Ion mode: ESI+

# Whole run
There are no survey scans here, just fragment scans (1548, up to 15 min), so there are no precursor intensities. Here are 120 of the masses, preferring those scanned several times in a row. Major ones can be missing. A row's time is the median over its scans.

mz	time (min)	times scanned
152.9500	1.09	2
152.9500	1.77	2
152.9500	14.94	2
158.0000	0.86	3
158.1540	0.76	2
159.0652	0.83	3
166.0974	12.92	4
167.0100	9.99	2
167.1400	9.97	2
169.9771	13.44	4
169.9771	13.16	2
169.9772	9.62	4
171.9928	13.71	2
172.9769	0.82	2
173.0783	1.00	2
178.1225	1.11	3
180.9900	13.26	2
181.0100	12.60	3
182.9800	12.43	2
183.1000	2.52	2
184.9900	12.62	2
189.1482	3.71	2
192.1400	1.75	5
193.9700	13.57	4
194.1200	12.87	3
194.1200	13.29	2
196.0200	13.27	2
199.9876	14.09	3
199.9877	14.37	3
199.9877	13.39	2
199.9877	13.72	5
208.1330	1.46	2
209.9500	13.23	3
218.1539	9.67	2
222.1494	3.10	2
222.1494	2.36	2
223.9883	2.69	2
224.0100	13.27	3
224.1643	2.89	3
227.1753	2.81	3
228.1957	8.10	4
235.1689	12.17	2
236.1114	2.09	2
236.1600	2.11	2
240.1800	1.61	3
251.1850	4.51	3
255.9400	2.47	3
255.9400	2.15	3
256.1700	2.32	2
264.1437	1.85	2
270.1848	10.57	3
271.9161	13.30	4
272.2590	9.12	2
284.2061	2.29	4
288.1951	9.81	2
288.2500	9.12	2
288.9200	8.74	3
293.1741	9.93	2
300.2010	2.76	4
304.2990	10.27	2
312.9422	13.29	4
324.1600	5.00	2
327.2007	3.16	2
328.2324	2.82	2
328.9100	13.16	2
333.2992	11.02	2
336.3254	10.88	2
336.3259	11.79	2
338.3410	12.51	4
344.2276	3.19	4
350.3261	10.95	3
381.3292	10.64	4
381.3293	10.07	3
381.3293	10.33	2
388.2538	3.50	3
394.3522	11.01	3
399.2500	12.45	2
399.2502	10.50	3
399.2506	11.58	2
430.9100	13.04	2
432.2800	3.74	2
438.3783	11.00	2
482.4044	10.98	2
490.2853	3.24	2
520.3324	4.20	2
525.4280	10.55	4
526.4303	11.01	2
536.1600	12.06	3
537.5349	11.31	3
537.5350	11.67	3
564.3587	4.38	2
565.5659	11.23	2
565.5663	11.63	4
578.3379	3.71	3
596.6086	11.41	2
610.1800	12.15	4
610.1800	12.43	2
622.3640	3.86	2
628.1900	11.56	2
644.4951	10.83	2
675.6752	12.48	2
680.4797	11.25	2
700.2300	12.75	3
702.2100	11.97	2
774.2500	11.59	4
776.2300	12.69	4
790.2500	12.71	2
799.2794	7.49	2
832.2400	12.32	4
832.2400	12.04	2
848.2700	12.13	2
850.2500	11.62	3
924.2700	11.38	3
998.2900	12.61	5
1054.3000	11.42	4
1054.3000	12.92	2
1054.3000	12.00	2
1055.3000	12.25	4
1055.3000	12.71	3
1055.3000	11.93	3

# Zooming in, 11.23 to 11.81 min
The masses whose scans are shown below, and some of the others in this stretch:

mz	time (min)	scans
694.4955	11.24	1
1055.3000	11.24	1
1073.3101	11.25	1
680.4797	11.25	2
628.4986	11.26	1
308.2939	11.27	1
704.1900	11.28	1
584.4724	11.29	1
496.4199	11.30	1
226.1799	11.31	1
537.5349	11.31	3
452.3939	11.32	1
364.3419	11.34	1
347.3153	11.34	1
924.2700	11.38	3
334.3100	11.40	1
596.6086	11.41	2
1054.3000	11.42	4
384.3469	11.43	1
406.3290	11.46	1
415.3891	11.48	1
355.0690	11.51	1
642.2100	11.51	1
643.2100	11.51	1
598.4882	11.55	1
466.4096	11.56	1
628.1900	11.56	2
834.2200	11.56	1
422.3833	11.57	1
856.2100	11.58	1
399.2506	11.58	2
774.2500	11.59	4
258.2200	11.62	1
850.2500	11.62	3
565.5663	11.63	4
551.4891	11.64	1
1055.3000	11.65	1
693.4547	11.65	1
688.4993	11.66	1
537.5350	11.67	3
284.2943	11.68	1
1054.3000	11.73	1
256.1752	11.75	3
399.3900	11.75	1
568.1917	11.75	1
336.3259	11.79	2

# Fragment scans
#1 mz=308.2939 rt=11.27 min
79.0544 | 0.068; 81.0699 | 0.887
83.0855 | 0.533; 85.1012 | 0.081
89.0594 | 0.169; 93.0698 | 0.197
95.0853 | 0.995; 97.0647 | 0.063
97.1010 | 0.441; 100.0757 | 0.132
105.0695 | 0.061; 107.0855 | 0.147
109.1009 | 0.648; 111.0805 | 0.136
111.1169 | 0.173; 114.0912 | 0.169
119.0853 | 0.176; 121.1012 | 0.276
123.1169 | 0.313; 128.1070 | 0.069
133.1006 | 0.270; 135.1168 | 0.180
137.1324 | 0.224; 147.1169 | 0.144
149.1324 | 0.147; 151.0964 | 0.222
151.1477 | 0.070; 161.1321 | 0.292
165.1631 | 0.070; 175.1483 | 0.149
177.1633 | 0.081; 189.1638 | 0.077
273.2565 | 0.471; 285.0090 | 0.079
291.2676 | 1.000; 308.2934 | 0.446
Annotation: C20H38NO+; most likely C20H37NO as [M+H]+. No structure assigned. Estimated probability 0.88.
Peak assignments: 79.0544: C6H7+; 81.0699: C6H9+; 83.0855: C6H11+; 85.1012: C6H13+; 93.0698: C7H9+; 95.0853: C7H11+; 97.0647: C6H9O+; 97.1010: C7H13+; 100.0757: C5H10NO+; 105.0695: C8H9+; 107.0855: C8H11+; 109.1009: C8H13+; 111.0805: C7H11O+; 111.1169: C8H15+; 114.0912: C6H12NO+; 119.0853: C9H11+; 121.1012: C9H13+; 123.1169: C9H15+; 128.1070: C7H14NO+; 133.1006: C10H13+; 135.1168: C10H15+; 137.1324: C10H17+; 147.1169: C11H15+; 149.1324: C11H17+; 151.1477: C11H19+; 161.1321: C12H17+; 165.1631: C12H21+; 177.1633: C13H21+; 273.2565: C20H33+ (loss of H2O + NH3); 291.2676: C20H35O+ (loss of NH3); 308.2934: C20H38NO+ precursor

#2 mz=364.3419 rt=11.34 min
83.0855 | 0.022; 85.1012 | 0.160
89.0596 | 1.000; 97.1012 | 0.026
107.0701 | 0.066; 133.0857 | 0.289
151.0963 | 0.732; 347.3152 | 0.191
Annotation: Tentatively 2-[2-(2-tetradecoxyethoxy)ethoxy]ethanol, CCCCCCCCCCCCCCOCCOCCOCCO or a related isomer (C20H42O4, [M+NH4]+). Estimated probability 0.61. Class: Organooxygen compounds.
Peak assignments: 85.1012: C6H13+; 107.0701: C4H11O3+; 151.0963: C6H15O4+; 347.3152: C20H43O4+ (loss of NH3)

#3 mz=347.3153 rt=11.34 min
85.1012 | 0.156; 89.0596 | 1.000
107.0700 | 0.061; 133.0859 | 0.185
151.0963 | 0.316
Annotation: Appears at about the same time as scan 2, and together they fit one molecule, C20H42O4, as [M+NH4]+ there and [M+H]+ here. The ion is then C20H43O4+.
Peak assignments: 85.1012: C6H13+; 107.0700: C4H11O3+; 151.0963: C6H15O4+

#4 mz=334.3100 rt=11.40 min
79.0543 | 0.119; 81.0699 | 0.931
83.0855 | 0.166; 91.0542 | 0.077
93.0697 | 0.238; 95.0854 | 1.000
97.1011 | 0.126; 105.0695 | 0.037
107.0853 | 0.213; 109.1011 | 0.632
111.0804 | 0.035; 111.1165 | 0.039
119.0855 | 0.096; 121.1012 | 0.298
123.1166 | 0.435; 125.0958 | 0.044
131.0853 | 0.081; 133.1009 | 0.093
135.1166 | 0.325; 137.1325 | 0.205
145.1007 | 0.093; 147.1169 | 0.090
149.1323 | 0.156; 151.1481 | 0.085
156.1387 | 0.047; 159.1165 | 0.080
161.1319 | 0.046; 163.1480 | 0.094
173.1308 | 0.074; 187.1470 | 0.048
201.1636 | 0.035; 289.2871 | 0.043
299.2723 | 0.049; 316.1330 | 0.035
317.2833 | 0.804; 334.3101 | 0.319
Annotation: The ion is C22H40NO+. Estimated probability 1.00.
Peak assignments: 79.0543: C6H7+; 81.0699: C6H9+; 83.0855: C6H11+; 91.0542: C7H7+; 93.0697: C7H9+; 95.0854: C7H11+; 97.1011: C7H13+; 107.0853: C8H11+; 109.1011: C8H13+; 119.0855: C9H11+; 121.1012: C9H13+; 123.1166: C9H15+; 125.0958: C8H13O+; 131.0853: C10H11+; 133.1009: C10H13+; 135.1166: C10H15+; 137.1325: C10H17+; 145.1007: C11H13+; 147.1169: C11H15+; 149.1323: C11H17+; 151.1481: C11H19+; 156.1387: C9H18NO+; 159.1165: C12H15+; 161.1319: C12H17+; 163.1480: C12H19+; 299.2723: C22H35+ (loss of H2O + NH3); 317.2833: C22H37O+ (loss of NH3); 334.3101: C22H40NO+ precursor

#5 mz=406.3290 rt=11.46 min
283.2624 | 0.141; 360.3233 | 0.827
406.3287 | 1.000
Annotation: C23H45NNaO3+; most likely C23H45NO3 as [M+Na]+. No structure assigned. Estimated probability 0.71.
Possible structures for C23H45NO3 [M+Na]+ (probability): Serinolamide A, CCCCCCCCCCCCCC=CCCC(=O)N(C)C(CO)COC: 19%; 11-(dodecanoylamino)undecanoic acid, CCCCCCCCCCCC(=O)NCCCCCCCCCCC(=O)O: 4%; none of these: 77%
Peak assignments: 283.2624: C18H35O2+; 360.3233: C22H43NNaO+ (loss of CH2O2); 406.3287: C23H45NNaO3+ precursor

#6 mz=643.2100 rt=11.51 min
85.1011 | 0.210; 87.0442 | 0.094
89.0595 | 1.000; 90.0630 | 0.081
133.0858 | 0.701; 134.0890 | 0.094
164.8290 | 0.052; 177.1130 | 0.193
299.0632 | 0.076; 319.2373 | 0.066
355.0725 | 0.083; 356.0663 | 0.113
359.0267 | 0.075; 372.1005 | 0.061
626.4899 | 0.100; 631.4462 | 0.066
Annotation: Fragments with one fitting formula: 133.0858 C6H13O3+, 89.0595 C4H9O2+, 87.0442 C4H7O2+, 85.1011 C6H13+. Commonly read as 133.0858 (polyethylene glycol unit), 89.0595 (polyethylene glycol unit), though other structures fit.

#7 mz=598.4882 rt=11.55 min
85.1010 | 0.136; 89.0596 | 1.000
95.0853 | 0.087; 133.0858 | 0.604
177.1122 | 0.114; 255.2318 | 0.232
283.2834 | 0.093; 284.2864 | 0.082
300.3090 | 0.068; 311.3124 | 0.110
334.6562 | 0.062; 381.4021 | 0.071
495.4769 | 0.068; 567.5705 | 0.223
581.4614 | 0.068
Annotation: C31H68NO9+; most likely C31H64O9 as [M+NH4]+. No structure assigned. Estimated probability 0.92. Class: Organooxygen compounds.
Possible structures for C31H64O9 [M+NH4]+ (probability): CCCCCCCCCCCCCCCOCCOCCOCCOCCOCCOCCOCCOCCO: 48%; CC(C)CCCC(C)CCCC(C)CCOCCOCCOCCOCCOCCOCCOCCOCCO: 5%; CCCCCCCCCCCCCOCC(C)OCC(C)OCCOCCOCCOCCOCCOCCO: 3%; none of these: 44%
Peak assignments: 85.1010: C6H13+; 95.0853: C7H11+; 255.2318: C16H31O2+; 581.4614: C31H65O9+ (loss of NH3)

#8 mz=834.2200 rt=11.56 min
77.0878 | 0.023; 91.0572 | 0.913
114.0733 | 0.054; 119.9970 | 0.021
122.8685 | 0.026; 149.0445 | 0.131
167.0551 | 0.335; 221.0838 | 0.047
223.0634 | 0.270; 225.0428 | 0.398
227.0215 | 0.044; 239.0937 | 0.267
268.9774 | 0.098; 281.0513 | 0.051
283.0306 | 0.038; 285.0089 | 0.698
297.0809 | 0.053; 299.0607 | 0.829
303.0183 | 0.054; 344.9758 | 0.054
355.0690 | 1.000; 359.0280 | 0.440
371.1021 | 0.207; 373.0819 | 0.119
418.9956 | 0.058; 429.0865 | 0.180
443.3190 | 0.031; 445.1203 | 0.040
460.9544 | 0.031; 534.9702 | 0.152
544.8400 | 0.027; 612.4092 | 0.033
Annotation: Likely siloxane background ion. Estimated probability 0.95.

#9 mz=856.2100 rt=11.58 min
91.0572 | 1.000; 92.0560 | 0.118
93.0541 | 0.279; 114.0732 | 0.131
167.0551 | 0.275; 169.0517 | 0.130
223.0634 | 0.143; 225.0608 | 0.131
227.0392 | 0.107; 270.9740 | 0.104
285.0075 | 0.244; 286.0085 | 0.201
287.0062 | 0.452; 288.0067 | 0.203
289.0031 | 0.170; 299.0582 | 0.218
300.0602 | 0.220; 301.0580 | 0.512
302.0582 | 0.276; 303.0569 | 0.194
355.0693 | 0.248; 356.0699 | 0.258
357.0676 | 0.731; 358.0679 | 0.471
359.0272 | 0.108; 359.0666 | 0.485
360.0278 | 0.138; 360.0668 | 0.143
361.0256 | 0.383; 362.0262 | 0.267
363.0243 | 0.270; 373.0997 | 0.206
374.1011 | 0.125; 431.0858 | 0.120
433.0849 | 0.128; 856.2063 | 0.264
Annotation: Fragments with one fitting formula: 93.0541 C3H9O3+.

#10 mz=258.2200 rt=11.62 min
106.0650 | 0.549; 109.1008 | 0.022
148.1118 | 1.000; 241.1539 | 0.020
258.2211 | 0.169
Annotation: C18H28N+; most likely C18H27N as [M+H]+. No structure assigned. Estimated probability 0.96.
Peak assignments: 106.0650: C7H8N+; 148.1118: C10H14N+; 258.2211: C18H28N+ precursor

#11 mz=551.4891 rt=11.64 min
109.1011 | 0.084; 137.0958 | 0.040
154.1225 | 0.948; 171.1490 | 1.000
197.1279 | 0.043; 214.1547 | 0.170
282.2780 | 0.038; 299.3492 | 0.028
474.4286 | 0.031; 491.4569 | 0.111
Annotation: Tentative formulas, best first: C32H63N4O3+, score 0.68. Top candidate: [M+H]+ of C32H62N4O3. Assuming C32H63N4O3+: assigned ions: 491.4569 C31H59N2O2+, 214.1547 C10H20N3O2+, 197.1279 C10H17N2O2+, 171.1490 C9H19N2O+, 154.1225 C9H16NO+, 109.1011 C8H13+.

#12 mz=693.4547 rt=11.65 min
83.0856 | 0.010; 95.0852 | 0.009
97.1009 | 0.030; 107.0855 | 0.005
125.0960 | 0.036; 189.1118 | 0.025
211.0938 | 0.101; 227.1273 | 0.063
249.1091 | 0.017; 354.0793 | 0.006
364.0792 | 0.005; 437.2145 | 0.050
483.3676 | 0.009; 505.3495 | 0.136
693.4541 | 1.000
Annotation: Tentative composition C37H66NaO10+.
Peak assignments: 83.0856: C6H11+; 95.0852: C7H11+; 97.1009: C7H13+; 107.0855: C8H11+; 125.0960: C8H13O+; 189.1118: C9H17O4+; 211.0938: C9H16NaO4+; 227.1273: C12H19O4+; 249.1091: C12H18NaO4+; 437.2145: C21H34NaO8+; 483.3676: C28H51O6+; 693.4541: C37H66NaO10+ precursor

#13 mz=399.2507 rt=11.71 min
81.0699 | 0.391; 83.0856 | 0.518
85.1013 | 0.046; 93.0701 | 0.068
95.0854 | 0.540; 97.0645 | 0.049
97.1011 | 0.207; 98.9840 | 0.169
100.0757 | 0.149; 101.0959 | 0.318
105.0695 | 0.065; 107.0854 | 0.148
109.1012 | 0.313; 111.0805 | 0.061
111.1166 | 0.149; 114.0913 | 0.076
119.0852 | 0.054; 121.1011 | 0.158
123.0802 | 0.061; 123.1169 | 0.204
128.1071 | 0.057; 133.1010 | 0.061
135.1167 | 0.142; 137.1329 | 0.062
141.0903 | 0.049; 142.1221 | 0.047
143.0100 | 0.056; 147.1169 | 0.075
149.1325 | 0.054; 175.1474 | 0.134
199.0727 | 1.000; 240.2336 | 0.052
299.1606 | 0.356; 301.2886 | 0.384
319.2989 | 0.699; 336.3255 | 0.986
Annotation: Likely Tri(butoxyethyl)phosphate, CCCCOCCOP(=O)(OCCOCCCC)OCCOCCCC (C18H39O7P, [M+H]+). Estimated probability 0.87. Class: Organic phosphoric acids and derivatives. A better scan would help confirm this.
Possible structures for C18H39O7P [M+H]+ (probability): Tri(butoxyethyl)phosphate, CCCCOCCOP(=O)(OCCOCCCC)OCCOCCCC: 87%; none of these: 13%
Peak assignments: 81.0699: C6H9+; 83.0856: C6H11+; 85.1013: C6H13+; 93.0701: C7H9+; 95.0854: C7H11+; 97.0645: C6H9O+; 97.1011: C7H13+; 98.9840: H4O4P+; 101.0959: C6H13O+ (*CCOCCCC); 105.0695: C8H9+; 107.0854: C8H11+; 109.1012: C8H13+; 111.0805: C7H11O+; 111.1166: C8H15+; 119.0852: C9H11+; 121.1011: C9H13+; 123.0802: C8H11O+; 123.1169: C9H15+; 133.1010: C10H13+; 135.1167: C10H15+; 137.1329: C10H17+; 141.0903: C8H13O2+; 143.0100: C2H8O5P+; 147.1169: C11H15+; 149.1325: C11H17+; 175.1474: C13H19+; 199.0727: C6H16O5P+; 299.1606: C12H28O6P+ (*OP(=O)(OCCOCCCC)OCCOCCCC)

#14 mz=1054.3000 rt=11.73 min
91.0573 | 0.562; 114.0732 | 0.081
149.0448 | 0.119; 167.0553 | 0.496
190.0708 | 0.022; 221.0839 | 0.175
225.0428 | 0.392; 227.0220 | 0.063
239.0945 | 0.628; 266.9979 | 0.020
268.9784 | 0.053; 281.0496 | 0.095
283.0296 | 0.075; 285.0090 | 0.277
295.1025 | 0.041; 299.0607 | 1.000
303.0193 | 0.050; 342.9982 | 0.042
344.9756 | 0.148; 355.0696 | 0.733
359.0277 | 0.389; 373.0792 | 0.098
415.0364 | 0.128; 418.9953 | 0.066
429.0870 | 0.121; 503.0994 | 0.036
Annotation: Likely siloxane background ion. Estimated probability 0.95.

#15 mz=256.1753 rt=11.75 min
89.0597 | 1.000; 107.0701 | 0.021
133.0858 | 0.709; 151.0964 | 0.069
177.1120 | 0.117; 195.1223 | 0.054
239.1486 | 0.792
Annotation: Likely pentaethylene glycol, OCCOCCOCCOCCOCCO or a close isomer (C10H22O6, [M+NH4]+). Estimated probability 0.75. Class: Organooxygen compounds.
Possible structures for C10H22O6 [M+NH4]+ (probability): pentaethylene glycol, OCCOCCOCCOCCOCCO: 46%; none of these: 54%
Peak assignments: 89.0597: C4H9O2+; 133.0858: C6H13O3+; 151.0964: C6H15O4+; 177.1120: C8H17O4+; 195.1223: C8H19O5+ (loss of C2H7NO); 239.1486: C10H23O6+ (loss of NH3)

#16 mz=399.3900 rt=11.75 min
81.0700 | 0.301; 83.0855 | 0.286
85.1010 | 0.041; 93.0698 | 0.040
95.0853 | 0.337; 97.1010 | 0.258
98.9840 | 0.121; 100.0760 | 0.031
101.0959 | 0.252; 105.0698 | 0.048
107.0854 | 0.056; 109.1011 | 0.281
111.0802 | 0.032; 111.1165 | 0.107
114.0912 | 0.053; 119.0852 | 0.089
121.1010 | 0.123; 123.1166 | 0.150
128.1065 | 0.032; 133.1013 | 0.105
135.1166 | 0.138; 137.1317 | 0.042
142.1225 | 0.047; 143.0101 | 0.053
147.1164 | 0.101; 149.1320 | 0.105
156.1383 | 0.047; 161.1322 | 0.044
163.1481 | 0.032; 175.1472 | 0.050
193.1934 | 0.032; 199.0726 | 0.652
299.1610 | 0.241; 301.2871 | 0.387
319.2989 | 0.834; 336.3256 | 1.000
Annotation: Fragments with one fitting formula: 149.1320 C11H17+, 147.1164 C11H15+, 135.1166 C10H15+, 133.1013 C10H13+, 123.1166 C9H15+, 121.1010 C9H13+, 119.0852 C9H11+, 114.0912 C6H12NO+, 111.1165 C8H15+, 109.1011 C8H13+, 107.0854 C8H11+, 101.0959 C6H13O+, 97.1010 C7H13+, 95.0853 C7H11+, 83.0855 C6H11+, 81.0700 C6H9+.

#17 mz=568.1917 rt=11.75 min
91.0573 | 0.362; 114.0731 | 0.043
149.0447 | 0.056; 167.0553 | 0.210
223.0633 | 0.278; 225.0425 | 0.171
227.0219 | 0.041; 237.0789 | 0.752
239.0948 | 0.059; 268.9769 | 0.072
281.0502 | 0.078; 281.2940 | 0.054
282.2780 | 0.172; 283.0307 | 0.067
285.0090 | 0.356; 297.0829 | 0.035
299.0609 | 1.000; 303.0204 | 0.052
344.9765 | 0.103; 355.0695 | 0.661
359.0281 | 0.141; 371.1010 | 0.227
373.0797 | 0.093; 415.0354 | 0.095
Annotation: Likely siloxane background ion. Estimated probability 0.95.

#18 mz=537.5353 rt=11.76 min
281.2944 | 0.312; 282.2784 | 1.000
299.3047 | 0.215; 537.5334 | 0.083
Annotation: Likely N-[2-(hexadecanoylamino)ethyl]hexadecanamide, CCCCCCCCCCCCCCCC(=O)NCCNC(=O)CCCCCCCCCCCCCCC or a close isomer (C34H68N2O2, [M+H]+). Estimated probability 0.73. Class: Fatty Acyls.
Peak assignments: 281.2944: C18H37N2+; 282.2784: C18H36NO+; 299.3047: C18H39N2O+; 537.5334: C34H69N2O2+ precursor

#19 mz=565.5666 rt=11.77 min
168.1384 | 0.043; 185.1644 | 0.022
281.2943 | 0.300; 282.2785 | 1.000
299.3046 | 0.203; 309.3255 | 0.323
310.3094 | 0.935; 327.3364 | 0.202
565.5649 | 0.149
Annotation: Likely N-[2-(hexadecanoylamino)ethyl]octadecanamide, CCCCCCCCCCCCCCCCCC(=O)NCCNC(=O)CCCCCCCCCCCCCCC or a close isomer (C36H72N2O2, [M+H]+). Estimated probability 0.73. Class: Fatty Acyls.
Peak assignments: 168.1384: C10H18NO+; 281.2943: C18H37N2+; 282.2785: C18H36NO+; 299.3046: C18H39N2O+; 309.3255: C20H41N2+; 310.3094: C20H40NO+; 327.3364: C20H43N2O+; 565.5649: C36H73N2O2+ precursor

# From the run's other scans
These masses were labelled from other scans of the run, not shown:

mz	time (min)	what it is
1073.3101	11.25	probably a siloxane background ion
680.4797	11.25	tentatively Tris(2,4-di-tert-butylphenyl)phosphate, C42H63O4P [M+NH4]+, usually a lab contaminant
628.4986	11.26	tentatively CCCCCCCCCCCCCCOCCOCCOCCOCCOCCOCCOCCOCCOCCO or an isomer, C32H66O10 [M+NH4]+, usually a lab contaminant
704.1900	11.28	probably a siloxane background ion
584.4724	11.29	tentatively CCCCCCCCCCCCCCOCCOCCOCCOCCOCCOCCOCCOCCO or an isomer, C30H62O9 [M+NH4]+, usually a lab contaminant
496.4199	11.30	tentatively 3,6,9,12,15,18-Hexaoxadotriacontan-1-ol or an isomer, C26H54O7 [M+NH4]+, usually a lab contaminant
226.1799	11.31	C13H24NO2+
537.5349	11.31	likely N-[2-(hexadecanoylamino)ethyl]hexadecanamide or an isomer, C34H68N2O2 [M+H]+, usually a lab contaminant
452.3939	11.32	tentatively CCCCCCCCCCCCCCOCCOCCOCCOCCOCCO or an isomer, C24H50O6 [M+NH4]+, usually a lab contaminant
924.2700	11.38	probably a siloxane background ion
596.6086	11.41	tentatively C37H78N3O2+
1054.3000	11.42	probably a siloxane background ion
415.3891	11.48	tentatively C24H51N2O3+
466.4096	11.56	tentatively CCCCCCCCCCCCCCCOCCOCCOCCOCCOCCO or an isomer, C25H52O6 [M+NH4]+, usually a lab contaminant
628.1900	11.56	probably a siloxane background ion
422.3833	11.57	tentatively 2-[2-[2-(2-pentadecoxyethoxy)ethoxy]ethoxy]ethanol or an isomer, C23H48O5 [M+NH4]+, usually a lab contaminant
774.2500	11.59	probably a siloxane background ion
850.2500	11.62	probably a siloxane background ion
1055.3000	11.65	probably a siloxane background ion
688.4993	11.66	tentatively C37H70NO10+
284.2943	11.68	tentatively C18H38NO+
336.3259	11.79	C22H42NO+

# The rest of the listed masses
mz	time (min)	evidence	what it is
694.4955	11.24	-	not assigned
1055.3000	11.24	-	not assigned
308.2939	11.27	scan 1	probably C20H37NO [M+H]+
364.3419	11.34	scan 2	tentatively 2-[2-(2-tetradecoxyethoxy)ethoxy]ethanol or an isomer, C20H42O4 [M+NH4]+, usually a lab contaminant
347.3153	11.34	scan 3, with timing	probably [M+H]+ of the molecule that gives 364.3419 (tentatively 2-[2-(2-tetradecoxyethoxy)ethoxy]ethanol or an isomer), usually a lab contaminant
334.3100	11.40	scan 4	C22H40NO+
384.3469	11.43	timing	probably [M+H]+ of the molecule that gives 406.3290 (C23H45NO3)
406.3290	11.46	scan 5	probably C23H45NO3 [M+Na]+
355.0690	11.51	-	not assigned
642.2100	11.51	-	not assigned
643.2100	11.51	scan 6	not assigned
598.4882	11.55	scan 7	probably C31H64O9 [M+NH4]+, in a PEG-type series, so probably a contaminant
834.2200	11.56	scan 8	probably a siloxane background ion
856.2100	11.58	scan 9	not assigned
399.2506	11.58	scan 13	likely Tri(butoxyethyl)phosphate, C18H39O7P [M+H]+, usually a lab contaminant
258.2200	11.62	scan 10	probably C18H27N [M+H]+
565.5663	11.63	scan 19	likely N-[2-(hexadecanoylamino)ethyl]octadecanamide or an isomer, C36H72N2O2 [M+H]+, usually a lab contaminant
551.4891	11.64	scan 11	not assigned
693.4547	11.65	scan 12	tentatively C37H66NaO10+
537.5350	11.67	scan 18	likely N-[2-(hexadecanoylamino)ethyl]hexadecanamide or an isomer, C34H68N2O2 [M+H]+, usually a lab contaminant
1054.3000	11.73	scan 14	probably a siloxane background ion
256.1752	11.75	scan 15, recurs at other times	likely pentaethylene glycol or an isomer, C10H22O6 [M+NH4]+, usually a lab contaminant (perhaps background, or a peak's tail)
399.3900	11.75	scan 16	not assigned
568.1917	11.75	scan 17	probably a siloxane background ion

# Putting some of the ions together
- At 11.34 min, 2 masses probably come from one molecule, tentatively 2-[2-(2-tetradecoxyethoxy)ethoxy]ethanol or an isomer (C20H42O4), usually a lab contaminant: 364.3419 [M+NH4]+ and 347.3153 [M+H]+.
- At 11.46 min, 2 masses probably come from one molecule, C23H45NO3: 406.3290 [M+Na]+ and 384.3469 [M+H]+.